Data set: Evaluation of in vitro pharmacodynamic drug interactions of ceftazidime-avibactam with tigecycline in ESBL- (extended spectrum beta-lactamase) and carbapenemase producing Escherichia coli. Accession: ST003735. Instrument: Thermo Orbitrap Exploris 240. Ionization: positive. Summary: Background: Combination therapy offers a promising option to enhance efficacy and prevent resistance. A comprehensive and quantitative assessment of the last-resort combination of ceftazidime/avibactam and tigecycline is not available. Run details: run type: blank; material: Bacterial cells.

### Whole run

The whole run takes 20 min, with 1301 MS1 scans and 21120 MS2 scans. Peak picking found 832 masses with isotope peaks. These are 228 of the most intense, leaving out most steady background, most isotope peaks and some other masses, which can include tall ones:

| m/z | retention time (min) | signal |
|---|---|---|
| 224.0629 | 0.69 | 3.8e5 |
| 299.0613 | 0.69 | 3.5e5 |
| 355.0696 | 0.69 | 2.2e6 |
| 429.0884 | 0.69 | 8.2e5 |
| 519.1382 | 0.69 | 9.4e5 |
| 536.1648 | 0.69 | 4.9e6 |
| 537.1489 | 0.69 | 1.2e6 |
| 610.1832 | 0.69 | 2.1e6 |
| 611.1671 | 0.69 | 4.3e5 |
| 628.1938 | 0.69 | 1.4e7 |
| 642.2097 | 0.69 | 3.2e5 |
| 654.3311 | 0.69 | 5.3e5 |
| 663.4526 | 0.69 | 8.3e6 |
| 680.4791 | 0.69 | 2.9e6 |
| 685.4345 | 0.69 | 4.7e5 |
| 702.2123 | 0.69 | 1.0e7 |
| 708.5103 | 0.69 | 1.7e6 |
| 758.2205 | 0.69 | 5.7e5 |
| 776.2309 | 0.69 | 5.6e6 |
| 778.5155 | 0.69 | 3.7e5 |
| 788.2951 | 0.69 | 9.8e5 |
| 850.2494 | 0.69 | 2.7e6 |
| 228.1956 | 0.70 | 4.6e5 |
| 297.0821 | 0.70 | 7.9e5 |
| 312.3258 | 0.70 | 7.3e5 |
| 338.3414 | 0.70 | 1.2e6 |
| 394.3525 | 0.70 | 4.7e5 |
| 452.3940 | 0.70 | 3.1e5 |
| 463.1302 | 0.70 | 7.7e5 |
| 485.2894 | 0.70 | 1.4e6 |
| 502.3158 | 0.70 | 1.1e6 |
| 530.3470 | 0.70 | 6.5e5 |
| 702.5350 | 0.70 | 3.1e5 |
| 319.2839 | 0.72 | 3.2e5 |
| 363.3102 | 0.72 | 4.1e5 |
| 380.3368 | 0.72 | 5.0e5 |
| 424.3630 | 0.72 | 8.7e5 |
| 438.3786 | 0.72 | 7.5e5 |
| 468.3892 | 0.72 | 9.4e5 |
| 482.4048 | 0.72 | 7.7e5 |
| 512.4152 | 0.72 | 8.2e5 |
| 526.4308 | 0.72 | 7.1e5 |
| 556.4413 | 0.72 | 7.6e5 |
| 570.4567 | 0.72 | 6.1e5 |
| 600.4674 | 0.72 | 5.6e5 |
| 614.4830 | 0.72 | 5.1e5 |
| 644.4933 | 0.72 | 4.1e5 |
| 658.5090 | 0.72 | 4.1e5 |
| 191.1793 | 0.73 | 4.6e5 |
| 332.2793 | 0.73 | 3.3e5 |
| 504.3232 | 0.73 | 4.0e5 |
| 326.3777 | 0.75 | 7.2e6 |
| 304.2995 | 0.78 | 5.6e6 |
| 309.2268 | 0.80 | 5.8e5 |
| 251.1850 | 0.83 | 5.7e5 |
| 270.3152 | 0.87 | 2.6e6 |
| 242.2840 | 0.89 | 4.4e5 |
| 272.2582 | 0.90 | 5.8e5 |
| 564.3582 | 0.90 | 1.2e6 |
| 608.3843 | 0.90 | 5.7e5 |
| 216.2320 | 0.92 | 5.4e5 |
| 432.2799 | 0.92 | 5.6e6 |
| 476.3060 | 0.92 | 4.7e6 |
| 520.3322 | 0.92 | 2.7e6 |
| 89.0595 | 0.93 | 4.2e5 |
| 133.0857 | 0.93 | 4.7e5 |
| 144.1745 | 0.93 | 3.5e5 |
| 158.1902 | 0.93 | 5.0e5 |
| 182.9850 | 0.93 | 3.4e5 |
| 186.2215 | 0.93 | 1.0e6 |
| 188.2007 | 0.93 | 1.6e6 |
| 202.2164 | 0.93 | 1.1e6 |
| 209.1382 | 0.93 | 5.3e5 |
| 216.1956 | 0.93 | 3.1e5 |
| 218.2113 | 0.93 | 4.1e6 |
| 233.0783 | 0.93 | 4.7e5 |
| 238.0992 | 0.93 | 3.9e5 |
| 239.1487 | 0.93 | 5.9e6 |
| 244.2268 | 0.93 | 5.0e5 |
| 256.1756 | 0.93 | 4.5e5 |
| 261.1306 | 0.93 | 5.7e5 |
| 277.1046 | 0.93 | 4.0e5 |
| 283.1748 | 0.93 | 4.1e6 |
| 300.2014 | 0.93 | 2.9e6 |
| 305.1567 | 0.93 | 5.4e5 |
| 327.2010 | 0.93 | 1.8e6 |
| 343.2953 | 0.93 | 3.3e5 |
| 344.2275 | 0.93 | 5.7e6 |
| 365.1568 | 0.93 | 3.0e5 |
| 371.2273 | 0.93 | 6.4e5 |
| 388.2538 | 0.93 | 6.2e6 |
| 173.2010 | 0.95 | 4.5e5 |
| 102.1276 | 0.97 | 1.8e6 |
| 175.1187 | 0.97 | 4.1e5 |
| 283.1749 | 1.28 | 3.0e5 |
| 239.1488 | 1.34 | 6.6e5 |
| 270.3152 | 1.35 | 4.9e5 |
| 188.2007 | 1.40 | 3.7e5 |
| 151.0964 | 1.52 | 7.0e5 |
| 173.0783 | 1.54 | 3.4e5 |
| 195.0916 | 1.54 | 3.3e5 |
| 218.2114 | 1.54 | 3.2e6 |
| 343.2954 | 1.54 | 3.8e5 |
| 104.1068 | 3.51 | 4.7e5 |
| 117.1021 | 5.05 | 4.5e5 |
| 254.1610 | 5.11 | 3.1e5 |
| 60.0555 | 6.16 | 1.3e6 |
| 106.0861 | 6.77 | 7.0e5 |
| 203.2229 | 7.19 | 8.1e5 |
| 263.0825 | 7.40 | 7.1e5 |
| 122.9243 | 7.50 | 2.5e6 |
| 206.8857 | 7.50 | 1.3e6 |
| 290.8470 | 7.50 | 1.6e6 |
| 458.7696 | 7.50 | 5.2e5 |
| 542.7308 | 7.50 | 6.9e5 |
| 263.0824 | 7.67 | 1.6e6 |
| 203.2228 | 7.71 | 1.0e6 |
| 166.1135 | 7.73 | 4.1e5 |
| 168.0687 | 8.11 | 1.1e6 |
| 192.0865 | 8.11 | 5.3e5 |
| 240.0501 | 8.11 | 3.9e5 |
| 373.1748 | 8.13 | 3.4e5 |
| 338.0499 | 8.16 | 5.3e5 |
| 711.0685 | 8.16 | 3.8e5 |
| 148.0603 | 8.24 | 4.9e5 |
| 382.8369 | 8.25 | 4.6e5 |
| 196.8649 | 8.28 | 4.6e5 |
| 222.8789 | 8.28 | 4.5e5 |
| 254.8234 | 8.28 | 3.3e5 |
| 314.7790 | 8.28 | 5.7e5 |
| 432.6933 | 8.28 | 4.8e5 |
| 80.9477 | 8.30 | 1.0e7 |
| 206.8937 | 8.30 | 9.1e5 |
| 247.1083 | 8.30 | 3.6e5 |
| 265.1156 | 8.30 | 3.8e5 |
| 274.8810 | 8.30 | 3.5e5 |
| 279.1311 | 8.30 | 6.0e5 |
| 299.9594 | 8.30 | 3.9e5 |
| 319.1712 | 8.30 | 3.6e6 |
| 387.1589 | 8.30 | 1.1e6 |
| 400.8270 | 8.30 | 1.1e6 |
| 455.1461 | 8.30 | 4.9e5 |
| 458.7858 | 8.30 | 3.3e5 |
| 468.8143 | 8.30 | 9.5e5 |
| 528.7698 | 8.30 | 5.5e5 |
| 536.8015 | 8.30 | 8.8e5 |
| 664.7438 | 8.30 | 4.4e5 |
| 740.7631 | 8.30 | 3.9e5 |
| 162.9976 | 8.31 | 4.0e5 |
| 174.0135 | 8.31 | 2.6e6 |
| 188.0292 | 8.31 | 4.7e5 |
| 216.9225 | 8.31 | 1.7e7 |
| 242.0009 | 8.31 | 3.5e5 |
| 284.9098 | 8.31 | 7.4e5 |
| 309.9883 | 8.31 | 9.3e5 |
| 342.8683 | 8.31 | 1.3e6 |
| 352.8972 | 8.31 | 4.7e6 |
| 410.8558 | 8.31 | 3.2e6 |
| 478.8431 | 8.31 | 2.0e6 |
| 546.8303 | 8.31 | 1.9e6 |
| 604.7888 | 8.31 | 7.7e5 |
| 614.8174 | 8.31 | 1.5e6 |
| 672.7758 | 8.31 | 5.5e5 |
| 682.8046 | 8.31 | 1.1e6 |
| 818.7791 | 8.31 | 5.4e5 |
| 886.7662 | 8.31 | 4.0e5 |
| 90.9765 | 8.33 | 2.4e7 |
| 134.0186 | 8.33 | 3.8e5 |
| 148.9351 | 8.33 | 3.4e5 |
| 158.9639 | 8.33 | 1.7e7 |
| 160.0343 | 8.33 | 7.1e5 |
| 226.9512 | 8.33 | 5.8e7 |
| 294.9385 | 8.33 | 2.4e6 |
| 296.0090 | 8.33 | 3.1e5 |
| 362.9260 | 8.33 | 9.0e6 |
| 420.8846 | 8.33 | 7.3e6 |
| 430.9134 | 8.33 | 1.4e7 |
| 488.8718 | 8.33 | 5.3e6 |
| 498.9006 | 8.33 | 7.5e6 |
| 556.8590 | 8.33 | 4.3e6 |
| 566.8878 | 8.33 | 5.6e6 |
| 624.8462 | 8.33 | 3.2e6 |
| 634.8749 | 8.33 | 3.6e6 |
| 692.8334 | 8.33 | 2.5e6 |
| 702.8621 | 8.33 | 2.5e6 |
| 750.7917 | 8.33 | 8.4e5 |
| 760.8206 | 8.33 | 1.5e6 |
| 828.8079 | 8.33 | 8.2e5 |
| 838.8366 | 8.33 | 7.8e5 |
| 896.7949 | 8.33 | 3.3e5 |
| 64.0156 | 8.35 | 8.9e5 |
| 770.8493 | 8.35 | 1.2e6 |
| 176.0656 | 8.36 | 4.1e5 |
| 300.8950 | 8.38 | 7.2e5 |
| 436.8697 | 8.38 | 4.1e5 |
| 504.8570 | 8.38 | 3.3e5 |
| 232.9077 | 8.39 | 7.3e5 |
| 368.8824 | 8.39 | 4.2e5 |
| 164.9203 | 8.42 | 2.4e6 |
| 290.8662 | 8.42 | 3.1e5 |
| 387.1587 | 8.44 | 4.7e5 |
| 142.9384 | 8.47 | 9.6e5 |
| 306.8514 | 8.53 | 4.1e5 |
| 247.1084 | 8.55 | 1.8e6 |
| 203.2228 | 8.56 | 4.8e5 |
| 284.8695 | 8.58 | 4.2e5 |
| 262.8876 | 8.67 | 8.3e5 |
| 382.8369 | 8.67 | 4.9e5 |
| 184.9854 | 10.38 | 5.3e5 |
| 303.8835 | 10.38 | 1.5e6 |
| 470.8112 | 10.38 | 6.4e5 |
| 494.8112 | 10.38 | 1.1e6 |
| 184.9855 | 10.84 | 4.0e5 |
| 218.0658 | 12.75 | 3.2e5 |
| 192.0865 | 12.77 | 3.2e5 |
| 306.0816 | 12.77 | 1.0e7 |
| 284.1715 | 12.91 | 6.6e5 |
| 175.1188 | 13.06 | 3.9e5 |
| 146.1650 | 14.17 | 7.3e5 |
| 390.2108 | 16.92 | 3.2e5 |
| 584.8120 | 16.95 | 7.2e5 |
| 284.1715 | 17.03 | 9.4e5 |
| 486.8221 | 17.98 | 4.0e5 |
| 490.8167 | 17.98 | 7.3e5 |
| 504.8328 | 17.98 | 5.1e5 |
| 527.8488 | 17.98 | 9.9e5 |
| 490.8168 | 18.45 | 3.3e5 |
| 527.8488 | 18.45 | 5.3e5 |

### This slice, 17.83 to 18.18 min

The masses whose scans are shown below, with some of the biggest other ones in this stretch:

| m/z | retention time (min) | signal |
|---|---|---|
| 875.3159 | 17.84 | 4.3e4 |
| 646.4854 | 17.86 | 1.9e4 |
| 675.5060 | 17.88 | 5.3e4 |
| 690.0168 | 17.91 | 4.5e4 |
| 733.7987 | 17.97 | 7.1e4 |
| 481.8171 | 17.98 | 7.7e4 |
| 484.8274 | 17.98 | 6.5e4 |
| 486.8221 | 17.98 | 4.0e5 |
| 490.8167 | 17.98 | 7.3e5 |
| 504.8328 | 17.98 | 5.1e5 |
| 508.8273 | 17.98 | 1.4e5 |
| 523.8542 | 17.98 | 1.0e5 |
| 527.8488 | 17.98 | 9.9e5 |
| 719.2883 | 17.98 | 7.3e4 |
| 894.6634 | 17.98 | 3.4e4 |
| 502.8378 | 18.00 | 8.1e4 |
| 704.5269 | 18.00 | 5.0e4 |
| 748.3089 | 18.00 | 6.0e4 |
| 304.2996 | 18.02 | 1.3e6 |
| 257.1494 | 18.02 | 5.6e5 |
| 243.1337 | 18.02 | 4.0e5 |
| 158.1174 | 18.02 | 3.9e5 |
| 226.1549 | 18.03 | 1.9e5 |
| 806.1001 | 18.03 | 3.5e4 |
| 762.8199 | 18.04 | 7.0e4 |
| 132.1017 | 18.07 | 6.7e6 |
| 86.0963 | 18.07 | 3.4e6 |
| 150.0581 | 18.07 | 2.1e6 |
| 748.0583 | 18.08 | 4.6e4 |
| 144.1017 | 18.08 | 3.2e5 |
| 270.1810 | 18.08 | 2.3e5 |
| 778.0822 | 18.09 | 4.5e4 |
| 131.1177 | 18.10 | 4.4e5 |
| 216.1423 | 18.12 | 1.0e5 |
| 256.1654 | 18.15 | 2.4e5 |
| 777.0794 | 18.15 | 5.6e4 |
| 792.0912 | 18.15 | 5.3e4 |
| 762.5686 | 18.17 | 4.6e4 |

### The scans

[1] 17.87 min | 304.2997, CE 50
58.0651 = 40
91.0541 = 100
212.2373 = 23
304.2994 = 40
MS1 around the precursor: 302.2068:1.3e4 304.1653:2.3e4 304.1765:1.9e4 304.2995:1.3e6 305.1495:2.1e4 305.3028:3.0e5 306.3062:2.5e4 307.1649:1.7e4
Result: [M]+ of C21H38N: Benzododecinium, CCCCCCCCCCCC[N+](C)(C)Cc1ccccc1, or an isomer much like it. (p = 0.97).
Assigned peaks: 58.0651 C3H8N+; 91.0541 C7H7+; 212.2373 C14H30N+ (loss of C7H8); 304.2994 precursor

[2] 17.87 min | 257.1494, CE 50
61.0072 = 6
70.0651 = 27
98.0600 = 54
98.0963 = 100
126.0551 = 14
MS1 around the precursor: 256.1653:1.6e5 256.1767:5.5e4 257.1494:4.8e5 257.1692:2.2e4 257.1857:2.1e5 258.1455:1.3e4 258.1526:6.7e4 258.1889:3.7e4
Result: Likely formula C12H20N2O4 ([M+H]+, ion C12H21N2O4+). (p = 0.76).
Assigned peaks: 70.0651 C4H8N+; 98.0600 C5H8NO+; 98.0963 C6H12N+; 126.0551 C6H8NO2+
Candidates for C12H20N2O4 [M+H]+, with the chance of each: 10% CCC(C)C(NC(=O)CN1CCCC1=O)C(=O)O; 6% CC(C)CC(NC(=O)C1CCCN1C=O)C(=O)O (in silico); 5% CCC(C)C(NC(=O)C1CCCN1C=O)C(=O)O (in silico); 3% CC(C)CC(NC(=O)CN1CCCC1=O)C(=O)O; 76% none of these

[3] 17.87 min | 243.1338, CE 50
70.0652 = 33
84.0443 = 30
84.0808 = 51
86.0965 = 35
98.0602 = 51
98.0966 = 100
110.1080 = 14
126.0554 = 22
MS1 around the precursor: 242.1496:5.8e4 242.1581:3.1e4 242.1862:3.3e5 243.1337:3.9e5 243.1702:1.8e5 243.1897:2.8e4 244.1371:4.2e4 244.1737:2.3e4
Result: Ion formula C11H19N2O4+; adduct and structure open. (p = 0.99).
Assigned peaks: 70.0652 C4H8N+; 84.0443 C4H6NO+; 84.0808 C5H10N+; 86.0965 C5H12N+; 98.0602 C5H8NO+; 98.0966 C6H12N+; 126.0554 C6H8NO2+

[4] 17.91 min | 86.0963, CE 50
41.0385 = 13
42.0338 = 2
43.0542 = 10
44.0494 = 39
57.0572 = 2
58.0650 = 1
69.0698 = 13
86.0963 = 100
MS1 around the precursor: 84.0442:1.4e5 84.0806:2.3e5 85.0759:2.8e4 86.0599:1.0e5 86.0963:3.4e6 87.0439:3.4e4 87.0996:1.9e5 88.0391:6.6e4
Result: Ion formula C5H12N+; adduct and structure open. Possibly formed in the source. (p = 1.00).
Assigned peaks: 41.0385 C3H5+ (loss of C2H7N); 42.0338 C2H4N+ (loss of C3H8); 43.0542 C3H7+ (loss of C2H5N); 44.0494 C2H6N+ (loss of C3H6); 69.0698 C5H9+ (loss of NH3); 86.0963 precursor

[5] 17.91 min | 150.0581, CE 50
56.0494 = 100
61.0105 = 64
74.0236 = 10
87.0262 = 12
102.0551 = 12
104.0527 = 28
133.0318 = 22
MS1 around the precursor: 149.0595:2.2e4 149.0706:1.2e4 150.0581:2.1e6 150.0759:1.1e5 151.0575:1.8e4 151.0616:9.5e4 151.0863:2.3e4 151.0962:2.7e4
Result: Methionine, C5H11NO2S, [M+H]+, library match (level 2). SMILES OC(=O)C(N)CCSC.
Assigned peaks: 56.0494 C3H6N+ (loss of C2H6O2S); 61.0105 C2H5S+ (loss of C3H7NO2); 74.0236 C2H4NO2+ (loss of C3H8S); 87.0262 C4H7S+ (loss of CH5NO2); 102.0551 C4H8NO2+ (loss of CH4S); 104.0527 C4H10NS+ (loss of CH2O2); 133.0318 C5H9O2S+ (loss of NH3)

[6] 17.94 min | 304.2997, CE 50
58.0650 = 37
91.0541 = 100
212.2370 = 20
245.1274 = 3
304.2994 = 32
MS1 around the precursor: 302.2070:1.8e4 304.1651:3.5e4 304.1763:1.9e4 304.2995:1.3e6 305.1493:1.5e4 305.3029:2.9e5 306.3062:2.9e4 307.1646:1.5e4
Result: [M]+ of C21H38N: Benzododecinium, CCCCCCCCCCCC[N+](C)(C)Cc1ccccc1, or an isomer much like it. (p = 0.97).
Assigned peaks: 58.0650 C3H8N+; 91.0541 C7H7+; 212.2370 C14H30N+ (loss of C7H8); 304.2994 precursor

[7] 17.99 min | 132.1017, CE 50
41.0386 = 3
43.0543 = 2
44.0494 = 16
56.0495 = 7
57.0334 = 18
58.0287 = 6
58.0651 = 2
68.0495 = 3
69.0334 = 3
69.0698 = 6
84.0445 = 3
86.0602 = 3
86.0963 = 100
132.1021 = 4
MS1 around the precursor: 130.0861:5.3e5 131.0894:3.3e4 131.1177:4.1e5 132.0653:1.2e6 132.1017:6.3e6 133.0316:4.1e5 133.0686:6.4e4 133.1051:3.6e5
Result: C6H13NO2, [M+H]+: Leucine or an isomer (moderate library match). CC(C)CC(N)C(=O)O The isomer Norleucine (CCCCC(N)C(=O)O) fits about as well.
Assigned peaks: 41.0386 C3H5+ (loss of C3H9NO2); 43.0543 C3H7+ (loss of C3H7NO2); 44.0494 C2H6N+ (loss of C4H8O2); 69.0698 C5H9+ (loss of CH5NO2); 86.0963 C5H12N+ (loss of CH2O2); 132.1021 precursor

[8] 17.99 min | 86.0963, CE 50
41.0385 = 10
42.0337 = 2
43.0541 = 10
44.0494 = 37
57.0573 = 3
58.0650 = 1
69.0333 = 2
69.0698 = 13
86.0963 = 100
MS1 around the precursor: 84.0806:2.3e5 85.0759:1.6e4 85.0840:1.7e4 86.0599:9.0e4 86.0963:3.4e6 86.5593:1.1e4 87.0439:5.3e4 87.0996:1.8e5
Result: Ion formula C5H12N+; adduct and structure open. Possibly formed in the source. (p = 1.00).
Assigned peaks: 41.0385 C3H5+ (loss of C2H7N); 42.0337 C2H4N+ (loss of C3H8); 43.0541 C3H7+ (loss of C2H5N); 44.0494 C2H6N+ (loss of C3H6); 69.0698 C5H9+ (loss of NH3); 86.0963 precursor

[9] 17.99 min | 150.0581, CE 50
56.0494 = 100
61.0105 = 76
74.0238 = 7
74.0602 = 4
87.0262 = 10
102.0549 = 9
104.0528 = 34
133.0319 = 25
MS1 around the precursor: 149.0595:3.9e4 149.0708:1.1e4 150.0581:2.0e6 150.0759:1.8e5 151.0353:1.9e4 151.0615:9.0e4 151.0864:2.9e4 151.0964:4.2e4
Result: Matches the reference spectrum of Methionine. Formula C5H11NO2S, ion [M+H]+, structure CSCCC(N)C(=O)O.
Assigned peaks: 56.0494 C3H6N+ (loss of C2H6O2S); 61.0105 C2H5S+ (loss of C3H7NO2); 74.0238 C2H4NO2+ (loss of C3H8S); 74.0602 C3H8NO+ (loss of C2H4OS); 87.0262 C4H7S+ (loss of CH5NO2); 102.0549 C4H8NO2+ (loss of CH4S); 104.0528 C4H10NS+ (loss of CH2O2); 133.0319 C5H9O2S+ (loss of NH3)

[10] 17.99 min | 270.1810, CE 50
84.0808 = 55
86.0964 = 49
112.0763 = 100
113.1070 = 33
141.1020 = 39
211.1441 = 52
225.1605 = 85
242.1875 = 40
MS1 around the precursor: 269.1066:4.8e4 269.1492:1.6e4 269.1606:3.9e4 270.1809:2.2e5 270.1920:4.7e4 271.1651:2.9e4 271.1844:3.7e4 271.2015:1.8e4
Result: Ion formula C13H24N3O3+; adduct and structure open. (p = 0.94).
Assigned peaks: 84.0808 C5H10N+; 86.0964 C5H12N+; 112.0763 C6H10NO+; 113.1070 C6H13N2+; 141.1020 C7H13N2O+; 211.1441 C11H19N2O2+ (loss of C2H5NO); 225.1605 C12H21N2O2+ (loss of CH3NO)

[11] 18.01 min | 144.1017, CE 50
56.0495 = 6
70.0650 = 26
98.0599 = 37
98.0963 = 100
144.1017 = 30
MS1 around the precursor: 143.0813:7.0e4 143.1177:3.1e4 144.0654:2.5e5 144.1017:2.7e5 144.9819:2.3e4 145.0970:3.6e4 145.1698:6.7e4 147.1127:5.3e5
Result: Ion formula C7H14NO2+; adduct and structure open. (p = 1.00).
Assigned peaks: 56.0495 C3H6N+ (loss of C4H8O2); 70.0650 C4H8N+ (loss of C3H6O2); 98.0599 C5H8NO+ (loss of C2H6O); 98.0963 C6H12N+ (loss of CH2O2); 144.1017 precursor

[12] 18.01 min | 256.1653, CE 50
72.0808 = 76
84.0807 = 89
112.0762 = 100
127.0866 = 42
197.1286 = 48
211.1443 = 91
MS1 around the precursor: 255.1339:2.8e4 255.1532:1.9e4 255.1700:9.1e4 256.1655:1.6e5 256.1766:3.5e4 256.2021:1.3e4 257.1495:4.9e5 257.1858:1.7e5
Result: Ion formula C12H22N3O3+; adduct and structure open. (p = 0.99).
Assigned peaks: 72.0808 C4H10N+; 84.0807 C5H10N+; 112.0762 C6H10NO+; 127.0866 C6H11N2O+; 197.1286 C10H17N2O2+ (loss of C2H5NO); 211.1443 C11H19N2O2+ (loss of CH3NO)

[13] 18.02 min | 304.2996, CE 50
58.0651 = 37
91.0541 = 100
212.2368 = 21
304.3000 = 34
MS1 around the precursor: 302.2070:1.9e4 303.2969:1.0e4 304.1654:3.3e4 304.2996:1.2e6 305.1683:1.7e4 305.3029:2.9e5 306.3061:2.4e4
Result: [M]+ of C21H38N: Benzododecinium, CCCCCCCCCCCC[N+](C)(C)Cc1ccccc1, or an isomer much like it. (p = 0.97).
Assigned peaks: 58.0651 C3H8N+; 91.0541 C7H7+; 212.2368 C14H30N+ (loss of C7H8); 304.3000 precursor

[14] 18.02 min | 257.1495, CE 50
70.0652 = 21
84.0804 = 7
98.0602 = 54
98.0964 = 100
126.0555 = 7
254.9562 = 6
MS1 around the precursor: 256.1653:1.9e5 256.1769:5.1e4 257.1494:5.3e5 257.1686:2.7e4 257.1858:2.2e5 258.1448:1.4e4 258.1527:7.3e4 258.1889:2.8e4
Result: Likely formula C12H20N2O4 ([M+H]+, ion C12H21N2O4+). (p = 0.76). Class: Carboxylic acids and derivatives.
Assigned peaks: 70.0652 C4H8N+; 84.0804 C5H10N+; 98.0602 C5H8NO+; 98.0964 C6H12N+; 126.0555 C6H8NO2+
Candidates for C12H20N2O4 [M+H]+, with the chance of each: 10% CCC(C)C(NC(=O)CN1CCCC1=O)C(=O)O; 6% CC(C)CC(NC(=O)C1CCCN1C=O)C(=O)O (in silico); 5% CCC(C)C(NC(=O)C1CCCN1C=O)C(=O)O (in silico); 3% CC(C)CC(NC(=O)CN1CCCC1=O)C(=O)O; 76% none of these

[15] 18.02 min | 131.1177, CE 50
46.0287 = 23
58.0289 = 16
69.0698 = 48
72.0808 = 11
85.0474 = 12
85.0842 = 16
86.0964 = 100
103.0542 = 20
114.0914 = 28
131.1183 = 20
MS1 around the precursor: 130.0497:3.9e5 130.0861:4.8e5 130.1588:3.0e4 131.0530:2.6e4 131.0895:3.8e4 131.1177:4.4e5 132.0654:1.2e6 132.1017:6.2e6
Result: Likely formula C6H14N2O ([M+H]+, ion C6H15N2O+). (p = 0.97). Class: Carboxylic acids and derivatives.
Assigned peaks: 46.0287 CH4NO+ (loss of C5H11N); 58.0289 C2H4NO+ (loss of C4H11N); 69.0698 C5H9+ (loss of CH6N2O); 72.0808 C4H10N+ (loss of C2H5NO); 86.0964 C5H12N+ (loss of CH3NO); 114.0914 C6H12NO+ (loss of NH3); 131.1183 precursor
Candidates for C6H14N2O [M+H]+, with the chance of each: 45% N-(5-aminopentyl)formamide, NCCCCCNC=O; 55% none of these

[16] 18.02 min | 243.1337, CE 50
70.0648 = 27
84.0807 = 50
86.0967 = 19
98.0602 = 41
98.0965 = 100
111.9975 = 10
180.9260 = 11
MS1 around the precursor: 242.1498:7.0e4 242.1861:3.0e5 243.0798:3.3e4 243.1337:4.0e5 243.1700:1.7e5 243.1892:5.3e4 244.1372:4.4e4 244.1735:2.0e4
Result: Ion formula C11H19N2O4+; adduct and structure open. (p = 0.99).
Assigned peaks: 70.0648 C4H8N+; 84.0807 C5H10N+; 86.0967 C5H12N+; 98.0602 C5H8NO+; 98.0965 C6H12N+

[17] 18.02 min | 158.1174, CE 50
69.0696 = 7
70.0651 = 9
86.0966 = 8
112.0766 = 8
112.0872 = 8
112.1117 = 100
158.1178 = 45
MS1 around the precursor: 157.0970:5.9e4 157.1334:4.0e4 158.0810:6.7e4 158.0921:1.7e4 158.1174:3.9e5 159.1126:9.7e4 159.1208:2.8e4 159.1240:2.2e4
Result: Likely formula C8H15NO2 ([M+H]+, ion C8H16NO2+). (p = 0.82).
Assigned peaks: 69.0696 C5H9+ (loss of C3H7NO2); 70.0651 C4H8N+ (loss of C4H8O2); 86.0966 C5H12N+ (loss of C3H4O2); 112.1117 C7H14N+ (loss of CH2O2); 158.1178 precursor
Candidates for C8H15NO2 [M+H]+, with the chance of each: 18% 2-(ethenylamino)-4-methylpentanoic acid, C=CNC(CC(C)C)C(=O)O; 9% 2-methyl-4-(2-methylpropyl)-1,3-oxazolidin-5-one, CC(C)CC1NC(C)OC1=O; 6% 2-(pentylideneamino)propanoic acid, CCCCC=NC(C)C(=O)O; 5% C=CNC(C(=O)O)C(C)CC (in silico); 62% none of these

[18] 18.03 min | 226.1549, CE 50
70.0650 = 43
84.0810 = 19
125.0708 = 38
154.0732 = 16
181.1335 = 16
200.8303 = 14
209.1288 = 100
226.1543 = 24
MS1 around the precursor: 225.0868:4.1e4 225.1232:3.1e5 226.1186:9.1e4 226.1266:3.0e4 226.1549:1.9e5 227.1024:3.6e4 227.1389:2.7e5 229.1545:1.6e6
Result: Likely formula C11H19N3O2 ([M+H]+, ion C11H20N3O2+). (p = 0.82). Class: Carboxylic acids and derivatives.
Assigned peaks: 70.0650 C4H8N+; 84.0810 C5H10N+; 125.0708 C6H9N2O+; 154.0732 C7H10N2O2+•; 181.1335 C10H17N2O+ (loss of CH3NO); 209.1288 C11H17N2O2+ (loss of NH3); 226.1543 precursor

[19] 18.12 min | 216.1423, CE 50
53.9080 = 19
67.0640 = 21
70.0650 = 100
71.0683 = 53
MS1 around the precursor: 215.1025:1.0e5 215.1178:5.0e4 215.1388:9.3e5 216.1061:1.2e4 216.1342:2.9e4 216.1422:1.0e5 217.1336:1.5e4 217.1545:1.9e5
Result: Tentatively H-Pro-Val-OH, CC(C)C(NC(=O)C1CCCN1)C(=O)O or a related isomer (C10H18N2O3, [M+H]+). The selected precursor is its M+1 isotope peak. (p = 0.51)

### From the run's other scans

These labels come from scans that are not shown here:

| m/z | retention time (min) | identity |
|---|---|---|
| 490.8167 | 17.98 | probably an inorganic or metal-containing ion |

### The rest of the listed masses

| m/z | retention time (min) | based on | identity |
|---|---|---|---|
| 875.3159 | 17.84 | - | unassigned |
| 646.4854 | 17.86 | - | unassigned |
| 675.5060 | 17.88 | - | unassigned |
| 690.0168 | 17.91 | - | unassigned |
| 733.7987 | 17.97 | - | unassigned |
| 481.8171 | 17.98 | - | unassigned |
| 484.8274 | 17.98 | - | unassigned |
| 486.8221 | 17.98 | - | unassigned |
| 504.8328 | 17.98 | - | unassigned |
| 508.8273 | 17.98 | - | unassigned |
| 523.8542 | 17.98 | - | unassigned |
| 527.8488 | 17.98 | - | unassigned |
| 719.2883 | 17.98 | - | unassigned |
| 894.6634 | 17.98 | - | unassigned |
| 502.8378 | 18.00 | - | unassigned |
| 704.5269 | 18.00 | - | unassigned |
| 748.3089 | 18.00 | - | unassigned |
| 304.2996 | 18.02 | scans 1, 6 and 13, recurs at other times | Benzododecinium or an isomer, C21H38N [M]+, usually a lab contaminant (perhaps background, or a peak's tail) |
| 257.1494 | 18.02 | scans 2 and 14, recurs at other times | probably C12H20N2O4 [M+H]+ (perhaps background, or a peak's tail) |
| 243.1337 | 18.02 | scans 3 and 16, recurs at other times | C11H19N2O4+ (perhaps background, or a peak's tail) |
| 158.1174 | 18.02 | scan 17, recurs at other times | probably C8H15NO2 [M+H]+ (perhaps background, or a peak's tail) |
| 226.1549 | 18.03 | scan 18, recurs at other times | probably C11H19N3O2 [M+H]+ (perhaps background, or a peak's tail) |
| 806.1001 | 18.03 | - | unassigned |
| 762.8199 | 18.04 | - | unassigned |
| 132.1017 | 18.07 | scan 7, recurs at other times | tentatively Leucine or an isomer, C6H13NO2 [M+H]+ (perhaps background, or a peak's tail) |
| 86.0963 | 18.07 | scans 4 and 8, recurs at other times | C5H12N+ (perhaps background, or a peak's tail) |
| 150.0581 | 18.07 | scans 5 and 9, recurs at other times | putatively Methionine, C5H11NO2S [M+H]+ (perhaps background, or a peak's tail) |
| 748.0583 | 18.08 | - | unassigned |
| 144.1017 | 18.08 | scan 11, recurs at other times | C7H14NO2+ (perhaps background, or a peak's tail) |
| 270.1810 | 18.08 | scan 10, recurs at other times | C13H24N3O3+ (perhaps background, or a peak's tail) |
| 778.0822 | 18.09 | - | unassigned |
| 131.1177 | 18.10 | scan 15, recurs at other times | probably C6H14N2O [M+H]+ (perhaps background, or a peak's tail) |
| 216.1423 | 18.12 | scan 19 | perhaps an isotope peak of C10H19N2O3+ |
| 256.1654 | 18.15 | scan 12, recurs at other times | C12H22N3O3+ (perhaps background, or a peak's tail) |
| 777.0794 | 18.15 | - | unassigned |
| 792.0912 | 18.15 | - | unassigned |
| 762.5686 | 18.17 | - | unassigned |